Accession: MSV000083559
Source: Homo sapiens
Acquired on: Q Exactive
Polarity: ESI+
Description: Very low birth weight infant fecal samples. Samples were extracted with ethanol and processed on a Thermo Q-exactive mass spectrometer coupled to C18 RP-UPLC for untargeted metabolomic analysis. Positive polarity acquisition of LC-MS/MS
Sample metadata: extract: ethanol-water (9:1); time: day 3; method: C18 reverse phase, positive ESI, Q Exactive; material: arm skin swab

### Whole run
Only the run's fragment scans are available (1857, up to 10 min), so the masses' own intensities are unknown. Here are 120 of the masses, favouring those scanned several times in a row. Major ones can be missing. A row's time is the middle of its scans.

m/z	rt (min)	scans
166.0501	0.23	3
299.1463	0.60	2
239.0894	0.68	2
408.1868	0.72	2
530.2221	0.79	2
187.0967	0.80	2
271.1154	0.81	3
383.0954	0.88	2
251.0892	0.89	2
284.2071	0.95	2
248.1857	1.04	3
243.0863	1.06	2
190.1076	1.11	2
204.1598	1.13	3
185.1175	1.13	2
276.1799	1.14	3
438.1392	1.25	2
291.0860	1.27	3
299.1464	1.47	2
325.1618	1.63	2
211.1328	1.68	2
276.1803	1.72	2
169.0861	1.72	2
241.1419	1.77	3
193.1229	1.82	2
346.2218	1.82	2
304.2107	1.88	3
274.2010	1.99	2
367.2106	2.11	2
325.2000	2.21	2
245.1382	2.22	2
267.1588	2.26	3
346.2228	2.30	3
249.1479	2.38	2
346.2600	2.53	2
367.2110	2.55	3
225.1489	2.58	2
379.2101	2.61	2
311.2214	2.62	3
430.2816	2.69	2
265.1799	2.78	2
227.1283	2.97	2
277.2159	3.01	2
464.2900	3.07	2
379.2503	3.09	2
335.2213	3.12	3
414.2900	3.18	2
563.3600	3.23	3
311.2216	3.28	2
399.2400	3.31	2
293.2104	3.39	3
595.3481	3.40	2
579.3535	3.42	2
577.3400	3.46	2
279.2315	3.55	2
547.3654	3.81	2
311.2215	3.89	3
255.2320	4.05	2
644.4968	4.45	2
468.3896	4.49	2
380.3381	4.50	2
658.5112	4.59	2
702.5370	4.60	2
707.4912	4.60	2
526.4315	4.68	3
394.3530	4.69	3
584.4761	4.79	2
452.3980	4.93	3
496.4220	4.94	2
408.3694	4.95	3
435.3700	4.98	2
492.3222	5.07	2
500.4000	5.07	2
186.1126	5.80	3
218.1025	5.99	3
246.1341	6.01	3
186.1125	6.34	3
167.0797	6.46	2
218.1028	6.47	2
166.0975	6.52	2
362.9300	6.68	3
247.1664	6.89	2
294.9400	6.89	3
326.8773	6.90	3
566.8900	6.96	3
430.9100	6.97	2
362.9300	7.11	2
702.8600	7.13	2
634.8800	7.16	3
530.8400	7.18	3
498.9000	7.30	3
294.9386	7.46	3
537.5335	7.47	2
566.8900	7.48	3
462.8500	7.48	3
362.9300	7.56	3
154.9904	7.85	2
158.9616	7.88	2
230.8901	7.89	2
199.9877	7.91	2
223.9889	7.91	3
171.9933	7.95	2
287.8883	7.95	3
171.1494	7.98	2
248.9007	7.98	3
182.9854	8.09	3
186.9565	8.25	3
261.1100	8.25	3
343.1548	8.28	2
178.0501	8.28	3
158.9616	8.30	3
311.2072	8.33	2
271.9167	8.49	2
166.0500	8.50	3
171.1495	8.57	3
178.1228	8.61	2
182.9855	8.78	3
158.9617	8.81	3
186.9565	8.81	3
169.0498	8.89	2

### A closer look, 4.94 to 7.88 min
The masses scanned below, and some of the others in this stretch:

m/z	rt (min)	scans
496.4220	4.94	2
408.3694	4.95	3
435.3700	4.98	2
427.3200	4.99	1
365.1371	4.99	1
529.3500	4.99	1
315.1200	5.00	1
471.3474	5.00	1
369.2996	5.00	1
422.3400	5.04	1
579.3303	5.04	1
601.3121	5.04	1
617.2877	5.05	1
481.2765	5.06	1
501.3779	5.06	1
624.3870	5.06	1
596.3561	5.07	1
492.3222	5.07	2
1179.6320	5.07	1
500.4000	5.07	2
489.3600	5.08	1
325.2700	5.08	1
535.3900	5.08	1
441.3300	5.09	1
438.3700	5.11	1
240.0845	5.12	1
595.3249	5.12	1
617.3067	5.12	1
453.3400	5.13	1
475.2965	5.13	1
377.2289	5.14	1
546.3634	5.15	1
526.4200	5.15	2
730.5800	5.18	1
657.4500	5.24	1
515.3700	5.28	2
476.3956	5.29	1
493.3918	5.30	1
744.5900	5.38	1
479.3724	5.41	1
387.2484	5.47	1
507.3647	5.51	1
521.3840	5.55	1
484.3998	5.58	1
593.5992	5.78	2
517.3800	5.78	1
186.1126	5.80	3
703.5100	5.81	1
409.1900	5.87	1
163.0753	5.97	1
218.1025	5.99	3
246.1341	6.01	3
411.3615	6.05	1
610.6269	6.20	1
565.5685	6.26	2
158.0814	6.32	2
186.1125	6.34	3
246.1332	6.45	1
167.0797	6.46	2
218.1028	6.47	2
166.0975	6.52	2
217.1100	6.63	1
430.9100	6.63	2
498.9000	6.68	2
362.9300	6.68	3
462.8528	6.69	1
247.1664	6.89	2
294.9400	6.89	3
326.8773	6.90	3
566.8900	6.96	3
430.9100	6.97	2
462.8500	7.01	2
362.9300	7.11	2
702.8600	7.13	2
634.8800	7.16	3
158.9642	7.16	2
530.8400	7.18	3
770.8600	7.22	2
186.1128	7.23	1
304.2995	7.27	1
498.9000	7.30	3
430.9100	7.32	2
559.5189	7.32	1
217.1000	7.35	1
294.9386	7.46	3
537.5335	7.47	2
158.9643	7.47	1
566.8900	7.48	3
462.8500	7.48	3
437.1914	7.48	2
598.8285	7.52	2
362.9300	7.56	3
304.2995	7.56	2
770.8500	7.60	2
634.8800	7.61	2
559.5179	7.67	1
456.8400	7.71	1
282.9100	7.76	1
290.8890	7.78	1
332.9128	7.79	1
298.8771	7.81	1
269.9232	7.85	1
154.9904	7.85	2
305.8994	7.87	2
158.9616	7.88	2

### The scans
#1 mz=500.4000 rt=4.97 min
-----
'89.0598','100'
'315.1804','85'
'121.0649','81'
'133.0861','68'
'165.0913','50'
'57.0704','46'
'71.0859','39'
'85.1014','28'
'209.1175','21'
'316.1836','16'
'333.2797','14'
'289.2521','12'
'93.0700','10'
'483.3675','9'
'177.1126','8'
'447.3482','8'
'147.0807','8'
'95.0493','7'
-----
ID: By mass alone: 93.0700 C7H9+, 89.0598 C4H9O2+, 85.1014 C6H13+, 71.0859 C5H11+, 57.0704 C4H9+. Possible markers: 89.0598 (polyethylene glycol unit).

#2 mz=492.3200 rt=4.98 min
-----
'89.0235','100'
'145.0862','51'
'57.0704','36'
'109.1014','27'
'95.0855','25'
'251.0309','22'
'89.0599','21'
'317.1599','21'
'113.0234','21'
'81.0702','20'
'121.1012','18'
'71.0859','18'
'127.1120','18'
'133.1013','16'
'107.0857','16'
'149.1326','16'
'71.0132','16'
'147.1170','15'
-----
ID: Likely formula C24H42O9 ([M+NH4]+, ion C24H46NO9+). A better scan would help confirm this. Estimated probability 0.73.
Peak assignments:
- 317.1599 C15H25O7+
- 149.1326 C11H17+
- 147.1170 C11H15+
- 145.0862 C7H13O3+
- 133.1013 C10H13+
- 127.1120 C8H15O+
- 113.0234 C5H5O3+
- 109.1014 C8H13+
- 107.0857 C8H11+
- 95.0855 C7H11+
- 89.0599 C4H9O2+
- 89.0235 C3H5O3+
- 81.0702 C6H9+
- 71.0859 C5H11+
- 71.0132 C3H3O2+
- 57.0704 C4H9+

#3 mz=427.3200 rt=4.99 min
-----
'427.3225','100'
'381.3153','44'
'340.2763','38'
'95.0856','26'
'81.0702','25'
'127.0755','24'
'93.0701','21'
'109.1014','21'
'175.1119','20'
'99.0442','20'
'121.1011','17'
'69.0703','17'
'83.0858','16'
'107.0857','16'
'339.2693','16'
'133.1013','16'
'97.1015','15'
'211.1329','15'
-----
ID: Ion formula probably C28H43O3+. A better scan would help confirm this. Estimated probability 0.87.
Peak assignments:
- 427.3225 C28H43O3+ (precursor)
- 381.3153 C27H41O+ (CH2O2 lost)
- 340.2763 C24H36O+•
- 339.2693 C24H35O+ (C4H8O2 lost)
- 211.1329 C12H19O3+
- 175.1119 C12H15O+
- 133.1013 C10H13+
- 127.0755 C7H11O2+
- 109.1014 C8H13+
- 107.0857 C8H11+
- 99.0442 C5H7O2+
- 97.1015 C7H13+
- 95.0856 C7H11+
- 93.0701 C7H9+
- 83.0858 C6H11+
- 81.0702 C6H9+
- 69.0703 C5H9+

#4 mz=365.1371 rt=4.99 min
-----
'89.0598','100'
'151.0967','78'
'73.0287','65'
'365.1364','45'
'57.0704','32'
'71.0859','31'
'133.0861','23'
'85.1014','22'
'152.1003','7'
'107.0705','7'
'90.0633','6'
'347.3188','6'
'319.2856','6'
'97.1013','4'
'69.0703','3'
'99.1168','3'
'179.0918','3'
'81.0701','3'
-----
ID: Ion formula probably C20H22NaO5+. This ion alone may not settle the call. Estimated probability 0.60.
Peak assignments:
- 365.1364 C20H22NaO5+ (precursor)
- 151.0967 C6H15O4+
- 107.0705 C4H11O3+
- 85.1014 C6H13+
- 73.0287 C3H5O2+
- 71.0859 C5H11+
- 57.0704 C4H9+

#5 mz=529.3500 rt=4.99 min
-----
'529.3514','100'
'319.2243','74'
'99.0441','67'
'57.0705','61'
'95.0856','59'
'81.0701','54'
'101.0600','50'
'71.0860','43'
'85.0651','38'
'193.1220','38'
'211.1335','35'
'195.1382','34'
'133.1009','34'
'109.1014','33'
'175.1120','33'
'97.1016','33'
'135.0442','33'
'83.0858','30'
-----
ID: Likely formula C30H50O6 ([M+Na]+, ion C30H50NaO6+). Estimated probability 0.89.
Peak assignments:
- 529.3514 C30H50NaO6+ (precursor)
- 319.2243 C18H32NaO3+
- 211.1335 C12H19O3+
- 195.1382 C12H19O2+
- 193.1220 C12H17O2+
- 175.1120 C12H15O+
- 135.0442 C8H7O2+
- 133.1009 C10H13+
- 109.1014 C8H13+
- 101.0600 C5H9O2+
- 99.0441 C5H7O2+
- 97.1016 C7H13+
- 95.0856 C7H11+
- 85.0651 C5H9O+
- 83.0858 C6H11+
- 81.0701 C6H9+
- 71.0860 C5H11+
- 57.0705 C4H9+

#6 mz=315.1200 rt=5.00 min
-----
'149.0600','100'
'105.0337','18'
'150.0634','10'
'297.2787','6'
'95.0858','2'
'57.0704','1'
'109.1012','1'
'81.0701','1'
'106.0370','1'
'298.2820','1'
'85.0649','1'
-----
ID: Formula candidates: C13H19N2O7+ 0.19.

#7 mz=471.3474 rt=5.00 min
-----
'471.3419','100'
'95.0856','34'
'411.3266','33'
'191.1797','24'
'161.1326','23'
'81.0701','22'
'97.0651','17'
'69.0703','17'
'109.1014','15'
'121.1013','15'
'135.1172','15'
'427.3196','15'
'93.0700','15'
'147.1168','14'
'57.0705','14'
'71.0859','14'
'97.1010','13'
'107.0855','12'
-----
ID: Precursor loses C2H4O2 to 411.3266. By mass alone: 161.1326 C12H17+, 147.1168 C11H15+, 135.1172 C10H15+, 109.1014 C8H13+, 107.0855 C8H11+, 97.1010 C7H13+, 95.0856 C7H11+, 93.0700 C7H9+, 81.0701 C6H9+, 71.0859 C5H11+, 69.0703 C5H9+, 57.0705 C4H9+. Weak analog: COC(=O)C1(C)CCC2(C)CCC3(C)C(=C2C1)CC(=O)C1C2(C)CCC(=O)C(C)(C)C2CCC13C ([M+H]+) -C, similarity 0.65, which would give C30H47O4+.

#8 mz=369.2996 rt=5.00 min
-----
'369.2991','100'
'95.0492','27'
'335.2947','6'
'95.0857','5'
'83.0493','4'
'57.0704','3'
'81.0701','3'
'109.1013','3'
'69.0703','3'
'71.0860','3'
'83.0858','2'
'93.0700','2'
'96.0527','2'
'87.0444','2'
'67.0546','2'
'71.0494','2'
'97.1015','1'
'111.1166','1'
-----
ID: [M+Na]+ of C20H42O4; a weak lead is 2-[2-(2-tetradecoxyethoxy)ethoxy]ethanol, CCCCCCCCCCCCCCOCCOCCOCCO or something close to it. Estimated probability 0.61. Likely class: Organooxygen compounds. This ion alone may not settle the call.
Peak assignments:
- 369.2991 C20H42NaO4+ (precursor)
- 109.1013 C8H13+
- 95.0857 C7H11+
- 95.0492 C6H7O+
- 93.0700 C7H9+
- 87.0444 C4H7O2+
- 83.0858 C6H11+
- 83.0493 C5H7O+
- 81.0701 C6H9+
- 71.0860 C5H11+
- 71.0494 C4H7O+
- 69.0703 C5H9+
- 67.0546 C5H7+
- 57.0704 C4H9+

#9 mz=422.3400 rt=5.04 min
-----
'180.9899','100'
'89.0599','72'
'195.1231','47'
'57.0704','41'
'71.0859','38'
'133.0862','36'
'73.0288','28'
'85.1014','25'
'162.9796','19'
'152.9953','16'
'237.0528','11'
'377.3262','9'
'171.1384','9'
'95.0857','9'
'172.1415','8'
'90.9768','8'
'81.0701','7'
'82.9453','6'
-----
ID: By mass alone: 95.0857 C7H11+, 89.0599 C4H9O2+, 85.1014 C6H13+, 81.0701 C6H9+, 73.0288 C3H5O2+, 71.0859 C5H11+, 57.0704 C4H9+. Possible markers: 89.0599 (polyethylene glycol unit).

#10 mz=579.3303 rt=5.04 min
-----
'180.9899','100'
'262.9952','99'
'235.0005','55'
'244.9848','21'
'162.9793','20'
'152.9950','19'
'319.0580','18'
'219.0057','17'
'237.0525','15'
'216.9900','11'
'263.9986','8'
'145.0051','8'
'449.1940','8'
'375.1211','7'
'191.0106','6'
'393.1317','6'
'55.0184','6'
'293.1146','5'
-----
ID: Ion formula probably C28H52O10P+. Estimated probability 0.67.
Peak assignments:
- 449.1940 C20H34O9P+
- 393.1317 C16H26O9P+
- 293.1146 C12H22O6P+
- 262.9952 C8H8O8P+
- 244.9848 C8H6O7P+
- 237.0525 C8H14O6P+
- 235.0005 C7H8O7P+
- 219.0057 C7H8O6P+
- 216.9900 C7H6O6P+
- 191.0106 C6H8O5P+
- 180.9899 C4H6O6P+
- 162.9793 C4H4O5P+
- 152.9950 C3H6O5P+
- 145.0051 C5H6O3P+
- 55.0184 C3H3O+

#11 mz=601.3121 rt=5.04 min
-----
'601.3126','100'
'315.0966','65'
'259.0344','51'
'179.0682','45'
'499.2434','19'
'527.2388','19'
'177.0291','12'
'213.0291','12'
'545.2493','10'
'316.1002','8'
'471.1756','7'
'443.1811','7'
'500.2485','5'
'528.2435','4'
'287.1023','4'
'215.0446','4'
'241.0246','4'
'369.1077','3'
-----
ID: Likely formula C28H51O10P ([M+Na]+, ion C28H51NaO10P+). Estimated probability 0.84.
Peak assignments:
- 601.3126 C28H51NaO10P+ (precursor)
- 545.2493 C24H43NaO10P+ (C4H8 lost)
- 527.2388 C24H41NaO9P+ (C4H10O lost)
- 471.1756 C20H33NaO9P+
- 443.1811 C19H33NaO8P+
- 369.1077 C15H23NaO7P+
- 315.0966 C12H21NaO6P+
- 287.1023 C11H21NaO5P+
- 259.0344 C8H13NaO6P+
- 241.0246 C8H11NaO5P+
- 215.0446 C7H13NaO4P+
- 213.0291 C7H11NaO4P+
- 179.0682 C8H12NaO3+
- 177.0291 C4H11NaO4P+

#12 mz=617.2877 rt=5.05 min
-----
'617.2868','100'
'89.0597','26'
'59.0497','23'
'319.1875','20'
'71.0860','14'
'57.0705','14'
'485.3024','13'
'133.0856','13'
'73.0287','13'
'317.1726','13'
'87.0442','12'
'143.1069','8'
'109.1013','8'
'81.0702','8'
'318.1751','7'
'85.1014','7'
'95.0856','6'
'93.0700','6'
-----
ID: Comes out with scan 11, and together they fit one molecule, C28H51O10P, as [M+Na]+ there and [M+K]+ here. The ion is then C28H51KO10P+.
Peak assignments:
- 617.2868 C28H51KO10P+ (precursor)
- 485.3024 C26H46O6P+
- 143.1069 C8H15O2+
- 133.0856 C6H13O3+
- 109.1013 C8H13+
- 95.0856 C7H11+
- 93.0700 C7H9+
- 89.0597 C4H9O2+
- 87.0442 C4H7O2+
- 85.1014 C6H13+
- 81.0702 C6H9+
- 73.0287 C3H5O2+
- 71.0860 C5H11+
- 59.0497 C3H7O+
- 57.0705 C4H9+

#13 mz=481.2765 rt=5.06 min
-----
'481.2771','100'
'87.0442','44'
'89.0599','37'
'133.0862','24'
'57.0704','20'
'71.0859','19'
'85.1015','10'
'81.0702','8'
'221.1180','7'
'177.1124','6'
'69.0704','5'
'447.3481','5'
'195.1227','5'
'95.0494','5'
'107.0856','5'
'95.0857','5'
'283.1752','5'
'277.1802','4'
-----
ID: Likely formula C24H42O8 ([M+Na]+, ion C24H42NaO8+). Estimated probability 0.90. Likely class: Carboxylic acids and derivatives. This ion alone may not settle the call.
Peak assignments:
- 481.2771 C24H42NaO8+ (precursor)
- 283.1752 C12H27O7+
- 277.1802 C17H25O3+
- 221.1180 C13H17O3+
- 195.1227 C8H19O5+
- 177.1124 C8H17O4+
- 133.0862 C6H13O3+
- 107.0856 C8H11+
- 95.0857 C7H11+
- 95.0494 C6H7O+
- 89.0599 C4H9O2+
- 87.0442 C4H7O2+
- 85.1015 C6H13+
- 81.0702 C6H9+
- 71.0859 C5H11+
- 69.0704 C5H9+
- 57.0704 C4H9+

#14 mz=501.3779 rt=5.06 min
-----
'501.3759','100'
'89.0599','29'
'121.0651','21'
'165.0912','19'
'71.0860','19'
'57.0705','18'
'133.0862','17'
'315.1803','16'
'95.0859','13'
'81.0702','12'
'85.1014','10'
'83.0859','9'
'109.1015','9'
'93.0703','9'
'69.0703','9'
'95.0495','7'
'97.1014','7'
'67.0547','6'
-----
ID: [M+Na]+ of C26H54O7; a weak lead is 3,6,9,12,15,18-Hexaoxadotriacontan-1-ol, CCCCCCCCCCCCCCOCCOCCOCCOCCOCCOCCO or something close to it. Estimated probability 0.55. Likely class: Organooxygen compounds. This ion alone may not settle the call.
Peak assignments:
- 501.3759 C26H54NaO7+ (precursor)
- 315.1803 C14H28NaO6+
- 165.0912 C10H13O2+
- 121.0651 C8H9O+
- 109.1015 C8H13+
- 97.1014 C7H13+
- 95.0859 C7H11+
- 95.0495 C6H7O+
- 93.0703 C7H9+
- 85.1014 C6H13+
- 83.0859 C6H11+
- 81.0702 C6H9+
- 71.0860 C5H11+
- 69.0703 C5H9+
- 67.0547 C5H7+
- 57.0705 C4H9+

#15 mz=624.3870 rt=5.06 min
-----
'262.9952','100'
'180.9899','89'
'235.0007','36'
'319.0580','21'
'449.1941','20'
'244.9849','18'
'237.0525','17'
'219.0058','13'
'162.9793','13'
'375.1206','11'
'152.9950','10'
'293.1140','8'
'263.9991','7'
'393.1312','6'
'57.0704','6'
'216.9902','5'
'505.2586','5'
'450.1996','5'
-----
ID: Ion formula probably C30H59NO10P+. Estimated probability 0.67.
Peak assignments:
- 319.0580 C12H16O8P+
- 293.1140 C12H22O6P+
- 262.9952 C8H8O8P+
- 244.9849 C8H6O7P+
- 237.0525 C8H14O6P+
- 235.0007 C7H8O7P+
- 219.0058 C7H8O6P+
- 216.9902 C7H6O6P+
- 180.9899 C4H6O6P+
- 162.9793 C4H4O5P+
- 152.9950 C3H6O5P+
- 57.0704 C4H9+

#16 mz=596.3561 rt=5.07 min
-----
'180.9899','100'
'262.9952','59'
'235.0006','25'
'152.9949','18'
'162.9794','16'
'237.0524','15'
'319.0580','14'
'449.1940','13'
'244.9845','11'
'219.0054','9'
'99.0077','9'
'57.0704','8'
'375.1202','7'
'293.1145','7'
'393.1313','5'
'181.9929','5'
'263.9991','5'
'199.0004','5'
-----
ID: Appears at about the same time as scan 11, and the two masses fit one molecule, C28H51O10P, as [M+Na]+ there and [M+NH4]+ here. The ion is then C28H55NO10P+.
Peak assignments:
- 319.0580 C12H16O8P+
- 293.1145 C12H22O6P+
- 262.9952 C8H8O8P+
- 244.9845 C8H6O7P+
- 237.0524 C8H14O6P+
- 235.0006 C7H8O7P+
- 219.0054 C7H8O6P+
- 199.0004 C4H8O7P+
- 180.9899 C4H6O6P+
- 162.9794 C4H4O5P+
- 152.9949 C3H6O5P+
- 99.0077 C4H3O3+
- 57.0704 C4H9+
Structure candidates for C28H51O10P [M+NH4]+, most likely first:
- CCCCOC(=O)CC(C(=O)OCCCC)P(=O)(OCCCC)C(CC(=O)OCCCC)C(=O)OCCCC (in silico) (16%)
- not listed (84%)

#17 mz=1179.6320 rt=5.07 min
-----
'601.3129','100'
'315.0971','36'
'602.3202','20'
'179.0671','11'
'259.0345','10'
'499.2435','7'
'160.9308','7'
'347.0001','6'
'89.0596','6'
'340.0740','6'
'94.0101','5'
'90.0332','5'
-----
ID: Comes out with scan 11, and together they fit one molecule, C28H51O10P, as [M+Na]+ there and [2M+Na]+ here. That would make the ion C56H102NaO20P2+.

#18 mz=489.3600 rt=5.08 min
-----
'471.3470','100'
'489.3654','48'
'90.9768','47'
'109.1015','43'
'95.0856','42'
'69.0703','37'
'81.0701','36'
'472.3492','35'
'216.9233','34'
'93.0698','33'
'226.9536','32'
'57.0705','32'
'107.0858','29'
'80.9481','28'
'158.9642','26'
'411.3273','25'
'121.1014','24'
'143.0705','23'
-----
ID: Likely formula C30H48O5 ([M+H]+, ion C30H49O5+). A better scan would help confirm this. Estimated probability 0.78.
Peak assignments:
- 471.3470 C30H47O4+ (H2O lost)
- 411.3273 C28H43O2+ (C2H6O3 lost)
- 143.0705 C7H11O3+
- 109.1015 C8H13+
- 107.0858 C8H11+
- 95.0856 C7H11+
- 93.0698 C7H9+
- 81.0701 C6H9+
- 69.0703 C5H9+
- 57.0705 C4H9+

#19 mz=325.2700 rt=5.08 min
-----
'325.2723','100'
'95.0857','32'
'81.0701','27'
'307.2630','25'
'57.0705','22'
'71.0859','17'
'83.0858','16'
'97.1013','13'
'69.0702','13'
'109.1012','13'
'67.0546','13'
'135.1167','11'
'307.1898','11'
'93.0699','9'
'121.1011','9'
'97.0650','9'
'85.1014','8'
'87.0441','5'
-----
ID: By mass alone: 109.1012 C8H13+, 97.1013 C7H13+, 95.0857 C7H11+, 93.0699 C7H9+, 87.0441 C4H7O2+, 85.1014 C6H13+, 83.0858 C6H11+, 81.0701 C6H9+, 71.0859 C5H11+, 69.0702 C5H9+, 67.0546 C5H7+, 57.0705 C4H9+.

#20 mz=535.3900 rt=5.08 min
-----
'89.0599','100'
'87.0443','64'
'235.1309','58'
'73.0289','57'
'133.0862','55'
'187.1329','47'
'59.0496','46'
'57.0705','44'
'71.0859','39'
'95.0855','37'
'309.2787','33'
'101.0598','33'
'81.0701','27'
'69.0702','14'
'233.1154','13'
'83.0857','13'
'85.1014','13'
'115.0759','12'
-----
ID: By mass alone: 115.0759 C6H11O2+, 95.0855 C7H11+, 89.0599 C4H9O2+, 87.0443 C4H7O2+, 85.1014 C6H13+, 83.0857 C6H11+, 81.0701 C6H9+, 73.0289 C3H5O2+, 71.0859 C5H11+, 69.0702 C5H9+, 59.0496 C3H7O+, 57.0705 C4H9+. Possible markers: 89.0599 (polyethylene glycol unit).

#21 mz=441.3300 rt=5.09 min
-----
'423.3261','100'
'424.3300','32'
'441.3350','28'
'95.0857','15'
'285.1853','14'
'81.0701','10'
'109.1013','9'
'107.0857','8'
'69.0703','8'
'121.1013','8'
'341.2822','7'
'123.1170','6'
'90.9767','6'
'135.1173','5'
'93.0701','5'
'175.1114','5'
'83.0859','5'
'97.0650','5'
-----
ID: By mass alone: 135.1173 C10H15+, 123.1170 C9H15+, 109.1013 C8H13+, 107.0857 C8H11+, 95.0857 C7H11+, 93.0701 C7H9+, 81.0701 C6H9+, 69.0703 C5H9+.

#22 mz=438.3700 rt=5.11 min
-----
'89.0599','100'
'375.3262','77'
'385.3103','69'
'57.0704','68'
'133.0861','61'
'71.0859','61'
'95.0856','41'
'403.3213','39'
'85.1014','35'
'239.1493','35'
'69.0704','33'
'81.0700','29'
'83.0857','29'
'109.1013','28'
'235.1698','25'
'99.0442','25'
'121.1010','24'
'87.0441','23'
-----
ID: By mass alone: 109.1013 C8H13+, 95.0856 C7H11+, 89.0599 C4H9O2+, 87.0441 C4H7O2+, 85.1014 C6H13+, 83.0857 C6H11+, 81.0700 C6H9+, 71.0859 C5H11+, 69.0704 C5H9+, 57.0704 C4H9+. Possible markers: 89.0599 (polyethylene glycol unit).

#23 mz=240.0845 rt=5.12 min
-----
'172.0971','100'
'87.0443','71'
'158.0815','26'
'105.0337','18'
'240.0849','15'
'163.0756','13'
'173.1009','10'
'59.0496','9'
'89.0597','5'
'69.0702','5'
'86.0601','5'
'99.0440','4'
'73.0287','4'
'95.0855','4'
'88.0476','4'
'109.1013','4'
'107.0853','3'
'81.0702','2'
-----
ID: By mass alone: 89.0597 C4H9O2+, 87.0443 C4H7O2+, 86.0601 C4H8NO+, 69.0702 C5H9+, 59.0496 C3H7O+.

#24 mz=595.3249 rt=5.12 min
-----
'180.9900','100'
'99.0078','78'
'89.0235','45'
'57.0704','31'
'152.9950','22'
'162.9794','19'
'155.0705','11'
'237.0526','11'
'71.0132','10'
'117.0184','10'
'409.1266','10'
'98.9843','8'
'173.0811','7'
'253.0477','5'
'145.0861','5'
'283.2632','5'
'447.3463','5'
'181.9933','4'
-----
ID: Ion formula probably C28H52O11P+. Estimated probability 0.65.
Peak assignments:
- 409.1266 C16H26O10P+
- 283.2632 C18H35O2+
- 253.0477 C8H14O7P+
- 237.0526 C8H14O6P+
- 180.9900 C4H6O6P+
- 173.0811 C8H13O4+
- 162.9794 C4H4O5P+
- 155.0705 C8H11O3+
- 152.9950 C3H6O5P+
- 145.0861 C7H13O3+
- 117.0184 C4H5O4+
- 99.0078 C4H3O3+
- 98.9843 H4O4P+
- 89.0235 C3H5O3+
- 71.0132 C3H3O2+
- 57.0704 C4H9+

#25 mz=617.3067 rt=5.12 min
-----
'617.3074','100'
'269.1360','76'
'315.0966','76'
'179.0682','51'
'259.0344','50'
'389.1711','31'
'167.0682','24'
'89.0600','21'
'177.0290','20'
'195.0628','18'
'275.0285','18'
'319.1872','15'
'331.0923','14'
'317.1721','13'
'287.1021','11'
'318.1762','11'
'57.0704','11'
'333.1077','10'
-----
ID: By mass alone: 89.0600 C4H9O2+, 57.0704 C4H9+. Possible markers: 89.0600 (polyethylene glycol unit).

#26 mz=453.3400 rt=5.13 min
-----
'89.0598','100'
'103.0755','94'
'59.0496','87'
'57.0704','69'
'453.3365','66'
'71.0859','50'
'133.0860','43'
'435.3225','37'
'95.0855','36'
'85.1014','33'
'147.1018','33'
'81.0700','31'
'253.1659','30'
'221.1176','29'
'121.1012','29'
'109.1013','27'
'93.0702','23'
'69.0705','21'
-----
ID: Ion formula probably C30H45O3+. This spectrum alone may not be enough to confirm it. Estimated probability 0.54.
Peak assignments:
- 453.3365 C30H45O3+ (precursor)
- 221.1176 C13H17O3+
- 147.1018 C7H15O3+
- 109.1013 C8H13+
- 103.0755 C5H11O2+
- 95.0855 C7H11+
- 93.0702 C7H9+
- 85.1014 C6H13+
- 81.0700 C6H9+
- 71.0859 C5H11+
- 69.0705 C5H9+
- 59.0496 C3H7O+
- 57.0704 C4H9+

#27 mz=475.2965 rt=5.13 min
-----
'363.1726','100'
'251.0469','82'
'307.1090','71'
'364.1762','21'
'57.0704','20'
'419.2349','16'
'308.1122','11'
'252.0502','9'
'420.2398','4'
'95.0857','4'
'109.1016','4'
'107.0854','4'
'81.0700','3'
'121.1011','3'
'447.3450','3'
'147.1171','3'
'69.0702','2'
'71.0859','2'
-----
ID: Likely formula C28H43O4P ([M+H]+, ion C28H44O4P+). Estimated probability 0.89. Likely class: Organic phosphoric acids and derivatives.
Peak assignments:
- 419.2349 C24H36O4P+ (C4H8 lost)
- 363.1726 C20H28O4P+
- 307.1090 C16H20O4P+
- 251.0469 C12H12O4P+
- 57.0704 C4H9+

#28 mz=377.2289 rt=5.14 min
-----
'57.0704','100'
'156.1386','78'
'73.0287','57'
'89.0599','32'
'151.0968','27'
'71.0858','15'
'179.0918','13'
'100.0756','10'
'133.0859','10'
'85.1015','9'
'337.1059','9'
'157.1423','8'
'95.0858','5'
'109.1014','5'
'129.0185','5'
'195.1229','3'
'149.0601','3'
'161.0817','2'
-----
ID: Ion formula probably C29H29+. May be an in-source fragment. Much of the strong signal is not assigned to this ion.

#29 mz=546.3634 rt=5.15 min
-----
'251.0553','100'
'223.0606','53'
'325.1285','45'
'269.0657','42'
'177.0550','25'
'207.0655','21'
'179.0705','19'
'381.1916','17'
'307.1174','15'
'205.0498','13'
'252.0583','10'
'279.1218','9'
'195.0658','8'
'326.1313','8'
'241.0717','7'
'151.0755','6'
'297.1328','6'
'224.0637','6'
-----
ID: Likely formula C28H48O9 ([M+NH4]+, ion C28H52NO9+). Estimated probability 0.88.
Peak assignments:
- 297.1328 C15H21O6+
- 279.1218 C15H19O5+
- 269.0657 C12H13O7+
- 251.0553 C12H11O6+
- 241.0717 C11H13O6+
- 223.0606 C11H11O5+
- 207.0655 C11H11O4+
- 205.0498 C11H9O4+
- 195.0658 C10H11O4+
- 179.0705 C10H11O3+
- 177.0550 C10H9O3+
- 151.0755 C9H11O2+

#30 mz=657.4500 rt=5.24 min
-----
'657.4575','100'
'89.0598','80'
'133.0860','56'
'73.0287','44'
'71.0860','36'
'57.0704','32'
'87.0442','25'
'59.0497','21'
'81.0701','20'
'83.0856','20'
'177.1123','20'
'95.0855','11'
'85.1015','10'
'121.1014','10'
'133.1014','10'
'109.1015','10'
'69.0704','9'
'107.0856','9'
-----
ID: By mass alone: 133.1014 C10H13+, 109.1015 C8H13+, 107.0856 C8H11+, 95.0855 C7H11+, 89.0598 C4H9O2+, 87.0442 C4H7O2+, 85.1015 C6H13+, 83.0856 C6H11+, 81.0701 C6H9+, 73.0287 C3H5O2+, 71.0860 C5H11+, 69.0704 C5H9+, 59.0497 C3H7O+, 57.0704 C4H9+. Possible markers: 89.0598 (polyethylene glycol unit). Formula candidates: C36H66O8P+ 0.37.

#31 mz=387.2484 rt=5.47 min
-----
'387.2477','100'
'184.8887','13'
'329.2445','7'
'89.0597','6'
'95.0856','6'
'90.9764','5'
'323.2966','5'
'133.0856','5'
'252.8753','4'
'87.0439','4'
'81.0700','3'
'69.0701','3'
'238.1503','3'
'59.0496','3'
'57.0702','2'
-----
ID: By mass alone: 95.0856 C7H11+, 89.0597 C4H9O2+, 87.0439 C4H7O2+, 81.0700 C6H9+, 69.0701 C5H9+, 59.0496 C3H7O+, 57.0702 C4H9+. Possible markers: 89.0597 (polyethylene glycol unit).

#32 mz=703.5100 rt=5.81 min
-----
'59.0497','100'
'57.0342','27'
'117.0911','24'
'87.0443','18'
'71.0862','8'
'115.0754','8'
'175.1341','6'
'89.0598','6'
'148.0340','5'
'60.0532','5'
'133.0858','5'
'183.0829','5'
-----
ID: By mass alone: 89.0598 C4H9O2+, 87.0443 C4H7O2+, 71.0862 C5H11+, 59.0497 C3H7O+, 57.0342 C3H5O+.

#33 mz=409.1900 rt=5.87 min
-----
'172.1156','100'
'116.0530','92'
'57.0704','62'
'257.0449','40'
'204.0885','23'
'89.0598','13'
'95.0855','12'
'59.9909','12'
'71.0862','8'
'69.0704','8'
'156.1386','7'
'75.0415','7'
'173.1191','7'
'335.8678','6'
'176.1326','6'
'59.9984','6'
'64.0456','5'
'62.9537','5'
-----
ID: By mass alone: 95.0855 C7H11+, 89.0598 C4H9O2+, 71.0862 C5H11+, 69.0704 C5H9+, 57.0704 C4H9+.

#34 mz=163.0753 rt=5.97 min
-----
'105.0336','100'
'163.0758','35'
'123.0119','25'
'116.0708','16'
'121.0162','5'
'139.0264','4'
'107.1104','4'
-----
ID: Likely formula C10H10O2 ([M+H]+, ion C10H11O2+). Estimated probability 0.96.
Peak assignments:
- 163.0758 C10H11O2+ (precursor)
- 105.0336 C7H5O+ (C3H6O lost)
Structure candidates for C10H10O2 [M+H]+, most likely first:
- Allyl benzoate, C=CCOC(=O)c1ccccc1 (32%)
- Benzoylacetone, CC(=O)CC(=O)c1ccccc1 (12%)
- 1-(7-methoxycyclohepta-1,3,4,6-tetraen-1-yl)ethanone, COC1=CC=C=CC=C1C(C)=O (7%)
- not listed (49%)

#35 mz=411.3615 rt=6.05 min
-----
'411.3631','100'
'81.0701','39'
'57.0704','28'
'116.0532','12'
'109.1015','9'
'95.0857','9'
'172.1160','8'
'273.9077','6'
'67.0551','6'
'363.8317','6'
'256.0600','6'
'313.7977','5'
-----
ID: Ion formula C29H47O+; adduct and structure open. Estimated probability 0.99. Likely class: Steroids and steroid derivatives.
Peak assignments:
- 411.3631 C29H47O+ (precursor)
- 109.1015 C8H13+
- 95.0857 C7H11+
- 81.0701 C6H9+
- 67.0551 C5H7+
- 57.0704 C4H9+
Structure candidates for C29H46O [M+H]+, most likely first:
- Stigmasta-3,5-dien-7-one, CCC(CCC(C)C1CCC2C3C(=O)C=C4C=CCCC4(C)C3CCC12C)C(C)C (23%)
- CCC(CCC(C)C1CCC2C3=CC=C4CC(O)C=CC4(C)C3CCC21C)C(C)C (11%)
- CCC(CCC(C)C1CCC2C3CC(=O)C4=CC=CCC4(C)C3CCC12C)C(C)C (4%)
- CC1=C2C=CC3C(CCC4(C)C(C(C)CCC(C)C(C)C)CCC34)C2(C)CCC1=O (3%)
- not listed (59%)

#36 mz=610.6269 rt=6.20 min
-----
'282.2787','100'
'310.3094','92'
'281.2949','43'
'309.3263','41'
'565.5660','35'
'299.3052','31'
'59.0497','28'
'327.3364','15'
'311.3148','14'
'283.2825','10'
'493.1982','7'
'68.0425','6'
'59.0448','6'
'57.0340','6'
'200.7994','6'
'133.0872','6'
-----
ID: Ion formula C38H80N3O2+; adduct and structure open. This ion alone may not settle the call. Estimated probability 0.91.
Peak assignments:
- 565.5660 C36H73N2O2+ (C2H7N lost)
- 327.3364 C20H43N2O+
- 310.3094 C20H40NO+
- 309.3263 C20H41N2+
- 299.3052 C18H39N2O+
- 282.2787 C18H36NO+
- 281.2949 C18H37N2+
- 59.0497 C3H7O+
- 57.0340 C3H5O+

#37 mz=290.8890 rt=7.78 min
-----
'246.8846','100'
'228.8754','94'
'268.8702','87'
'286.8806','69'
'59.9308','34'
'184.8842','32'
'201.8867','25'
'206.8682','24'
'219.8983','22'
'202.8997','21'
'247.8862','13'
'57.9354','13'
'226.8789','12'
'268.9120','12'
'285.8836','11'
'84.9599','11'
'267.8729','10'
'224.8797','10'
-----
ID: Reads as inorganic or metal-containing ion. Estimated probability 0.80.

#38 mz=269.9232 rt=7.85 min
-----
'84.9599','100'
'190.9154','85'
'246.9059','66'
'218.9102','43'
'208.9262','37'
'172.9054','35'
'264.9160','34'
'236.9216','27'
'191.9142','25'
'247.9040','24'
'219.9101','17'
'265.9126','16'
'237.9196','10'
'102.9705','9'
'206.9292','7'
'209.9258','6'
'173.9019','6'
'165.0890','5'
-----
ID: Reads as inorganic or metal-containing ion. Estimated probability 0.80.

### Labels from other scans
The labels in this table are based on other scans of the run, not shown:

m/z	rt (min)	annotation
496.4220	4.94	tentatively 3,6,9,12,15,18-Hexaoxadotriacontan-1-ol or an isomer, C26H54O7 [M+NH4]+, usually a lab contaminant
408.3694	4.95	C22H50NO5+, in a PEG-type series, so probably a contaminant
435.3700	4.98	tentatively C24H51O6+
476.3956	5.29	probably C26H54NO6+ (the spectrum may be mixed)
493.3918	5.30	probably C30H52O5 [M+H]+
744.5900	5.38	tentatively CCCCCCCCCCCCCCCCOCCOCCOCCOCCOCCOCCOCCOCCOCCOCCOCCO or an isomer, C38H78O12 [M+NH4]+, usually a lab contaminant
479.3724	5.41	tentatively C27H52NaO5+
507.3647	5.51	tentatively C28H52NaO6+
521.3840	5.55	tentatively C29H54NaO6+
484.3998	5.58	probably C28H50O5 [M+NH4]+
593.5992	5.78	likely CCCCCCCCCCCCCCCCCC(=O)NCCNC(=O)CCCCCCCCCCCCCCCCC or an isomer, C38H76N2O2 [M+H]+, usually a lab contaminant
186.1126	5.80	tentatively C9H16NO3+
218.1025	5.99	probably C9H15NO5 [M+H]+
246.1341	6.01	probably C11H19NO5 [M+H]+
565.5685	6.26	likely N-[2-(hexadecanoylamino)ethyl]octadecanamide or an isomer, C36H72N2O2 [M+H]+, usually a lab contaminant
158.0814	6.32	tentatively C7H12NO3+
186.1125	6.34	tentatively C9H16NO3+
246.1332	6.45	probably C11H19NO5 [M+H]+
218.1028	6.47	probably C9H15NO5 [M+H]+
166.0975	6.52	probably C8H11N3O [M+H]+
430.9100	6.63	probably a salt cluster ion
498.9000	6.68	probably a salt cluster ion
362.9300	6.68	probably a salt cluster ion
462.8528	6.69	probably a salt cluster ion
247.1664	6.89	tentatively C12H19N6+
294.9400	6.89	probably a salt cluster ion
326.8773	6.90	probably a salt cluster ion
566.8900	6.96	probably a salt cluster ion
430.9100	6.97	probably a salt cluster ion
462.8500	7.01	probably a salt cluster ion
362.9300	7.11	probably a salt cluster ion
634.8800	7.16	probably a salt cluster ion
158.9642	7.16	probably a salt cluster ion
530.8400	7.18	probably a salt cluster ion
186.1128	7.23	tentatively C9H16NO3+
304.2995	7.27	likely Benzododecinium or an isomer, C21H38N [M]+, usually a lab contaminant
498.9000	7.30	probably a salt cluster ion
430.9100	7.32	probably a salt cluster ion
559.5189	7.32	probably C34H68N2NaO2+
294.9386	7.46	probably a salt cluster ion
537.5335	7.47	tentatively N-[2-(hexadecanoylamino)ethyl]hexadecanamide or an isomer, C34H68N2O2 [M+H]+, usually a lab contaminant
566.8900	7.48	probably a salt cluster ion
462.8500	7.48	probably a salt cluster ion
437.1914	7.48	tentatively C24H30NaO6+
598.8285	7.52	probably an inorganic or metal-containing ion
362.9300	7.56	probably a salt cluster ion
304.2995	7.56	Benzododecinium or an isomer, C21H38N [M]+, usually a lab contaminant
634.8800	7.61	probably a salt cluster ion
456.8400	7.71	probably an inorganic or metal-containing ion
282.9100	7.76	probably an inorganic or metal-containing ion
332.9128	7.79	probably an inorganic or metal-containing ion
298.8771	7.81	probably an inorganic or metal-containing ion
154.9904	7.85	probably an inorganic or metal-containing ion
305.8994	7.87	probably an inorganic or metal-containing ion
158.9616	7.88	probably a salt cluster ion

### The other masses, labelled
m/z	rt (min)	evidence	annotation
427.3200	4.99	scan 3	tentatively C28H43O3+
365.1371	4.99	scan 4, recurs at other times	tentatively C20H22NaO5+ (perhaps background, or a peak's tail)
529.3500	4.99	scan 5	probably C30H50O6 [M+Na]+
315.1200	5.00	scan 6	unassigned
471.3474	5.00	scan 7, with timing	probably [M+H-H2O]+ of the molecule that gives 489.3600 (C30H48O5)
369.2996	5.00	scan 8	tentatively 2-[2-(2-tetradecoxyethoxy)ethoxy]ethanol or an isomer, C20H42O4 [M+Na]+, usually a lab contaminant
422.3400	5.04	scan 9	unassigned
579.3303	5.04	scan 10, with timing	probably [M+H]+ of the molecule that gives 596.3561 (C28H51O10P)
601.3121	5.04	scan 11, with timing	probably [M+Na]+ of the molecule that gives 596.3561 (C28H51O10P)
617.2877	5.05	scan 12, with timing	probably [M+K]+ of the molecule that gives 596.3561 (C28H51O10P)
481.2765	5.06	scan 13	probably C24H42O8 [M+Na]+
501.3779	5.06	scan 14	tentatively 3,6,9,12,15,18-Hexaoxadotriacontan-1-ol or an isomer, C26H54O7 [M+Na]+, usually a lab contaminant
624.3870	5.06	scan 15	tentatively C30H59NO10P+
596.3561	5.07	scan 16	probably C28H51O10P [M+NH4]+
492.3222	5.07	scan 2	probably C24H42O9 [M+NH4]+
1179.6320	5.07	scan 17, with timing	probably [2M+Na]+ of the molecule that gives 596.3561 (C28H51O10P)
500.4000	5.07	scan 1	unassigned
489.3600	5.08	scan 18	probably C30H48O5 [M+H]+
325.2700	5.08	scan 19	unassigned
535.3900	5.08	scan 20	unassigned
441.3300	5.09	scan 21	unassigned
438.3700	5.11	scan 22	unassigned
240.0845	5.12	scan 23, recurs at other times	unassigned (perhaps background, or a peak's tail)
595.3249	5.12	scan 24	tentatively C28H52O11P+
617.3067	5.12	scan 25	unassigned
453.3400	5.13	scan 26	tentatively C30H45O3+
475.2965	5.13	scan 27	probably C28H43O4P [M+H]+
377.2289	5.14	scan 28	tentatively C29H29+ (the spectrum may be mixed)
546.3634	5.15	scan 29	probably C28H48O9 [M+NH4]+
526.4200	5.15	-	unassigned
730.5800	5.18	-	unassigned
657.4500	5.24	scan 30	unassigned
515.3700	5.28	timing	probably [M+Na]+ of the molecule that gives 493.3918 (C30H52O5)
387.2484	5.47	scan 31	unassigned
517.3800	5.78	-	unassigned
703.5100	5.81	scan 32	unassigned
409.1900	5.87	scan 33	unassigned
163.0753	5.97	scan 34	probably C10H10O2 [M+H]+
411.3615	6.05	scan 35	C29H47O+
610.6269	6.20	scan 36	probably C38H80N3O2+
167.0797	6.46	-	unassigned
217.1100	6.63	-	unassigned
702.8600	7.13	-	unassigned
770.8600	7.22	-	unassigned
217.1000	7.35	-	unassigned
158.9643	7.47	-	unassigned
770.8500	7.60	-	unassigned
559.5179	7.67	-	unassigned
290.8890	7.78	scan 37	probably an inorganic or metal-containing ion
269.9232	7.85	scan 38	probably an inorganic or metal-containing ion

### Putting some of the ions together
- At 5.07 min, 5 masses probably come from one molecule, C28H51O10P: 596.3561 [M+NH4]+, 579.3303 [M+H]+, 601.3121 [M+Na]+, 617.2877 [M+K]+ and 1179.6320 [2M+Na]+.
- At 5.08 min, 2 masses probably come from one molecule, C30H48O5: 489.3600 [M+H]+ and 471.3474 [M+H-H2O]+.
- At 5.30 min, 2 masses probably come from one molecule, C30H52O5: 493.3918 [M+H]+ and 515.3700 [M+Na]+.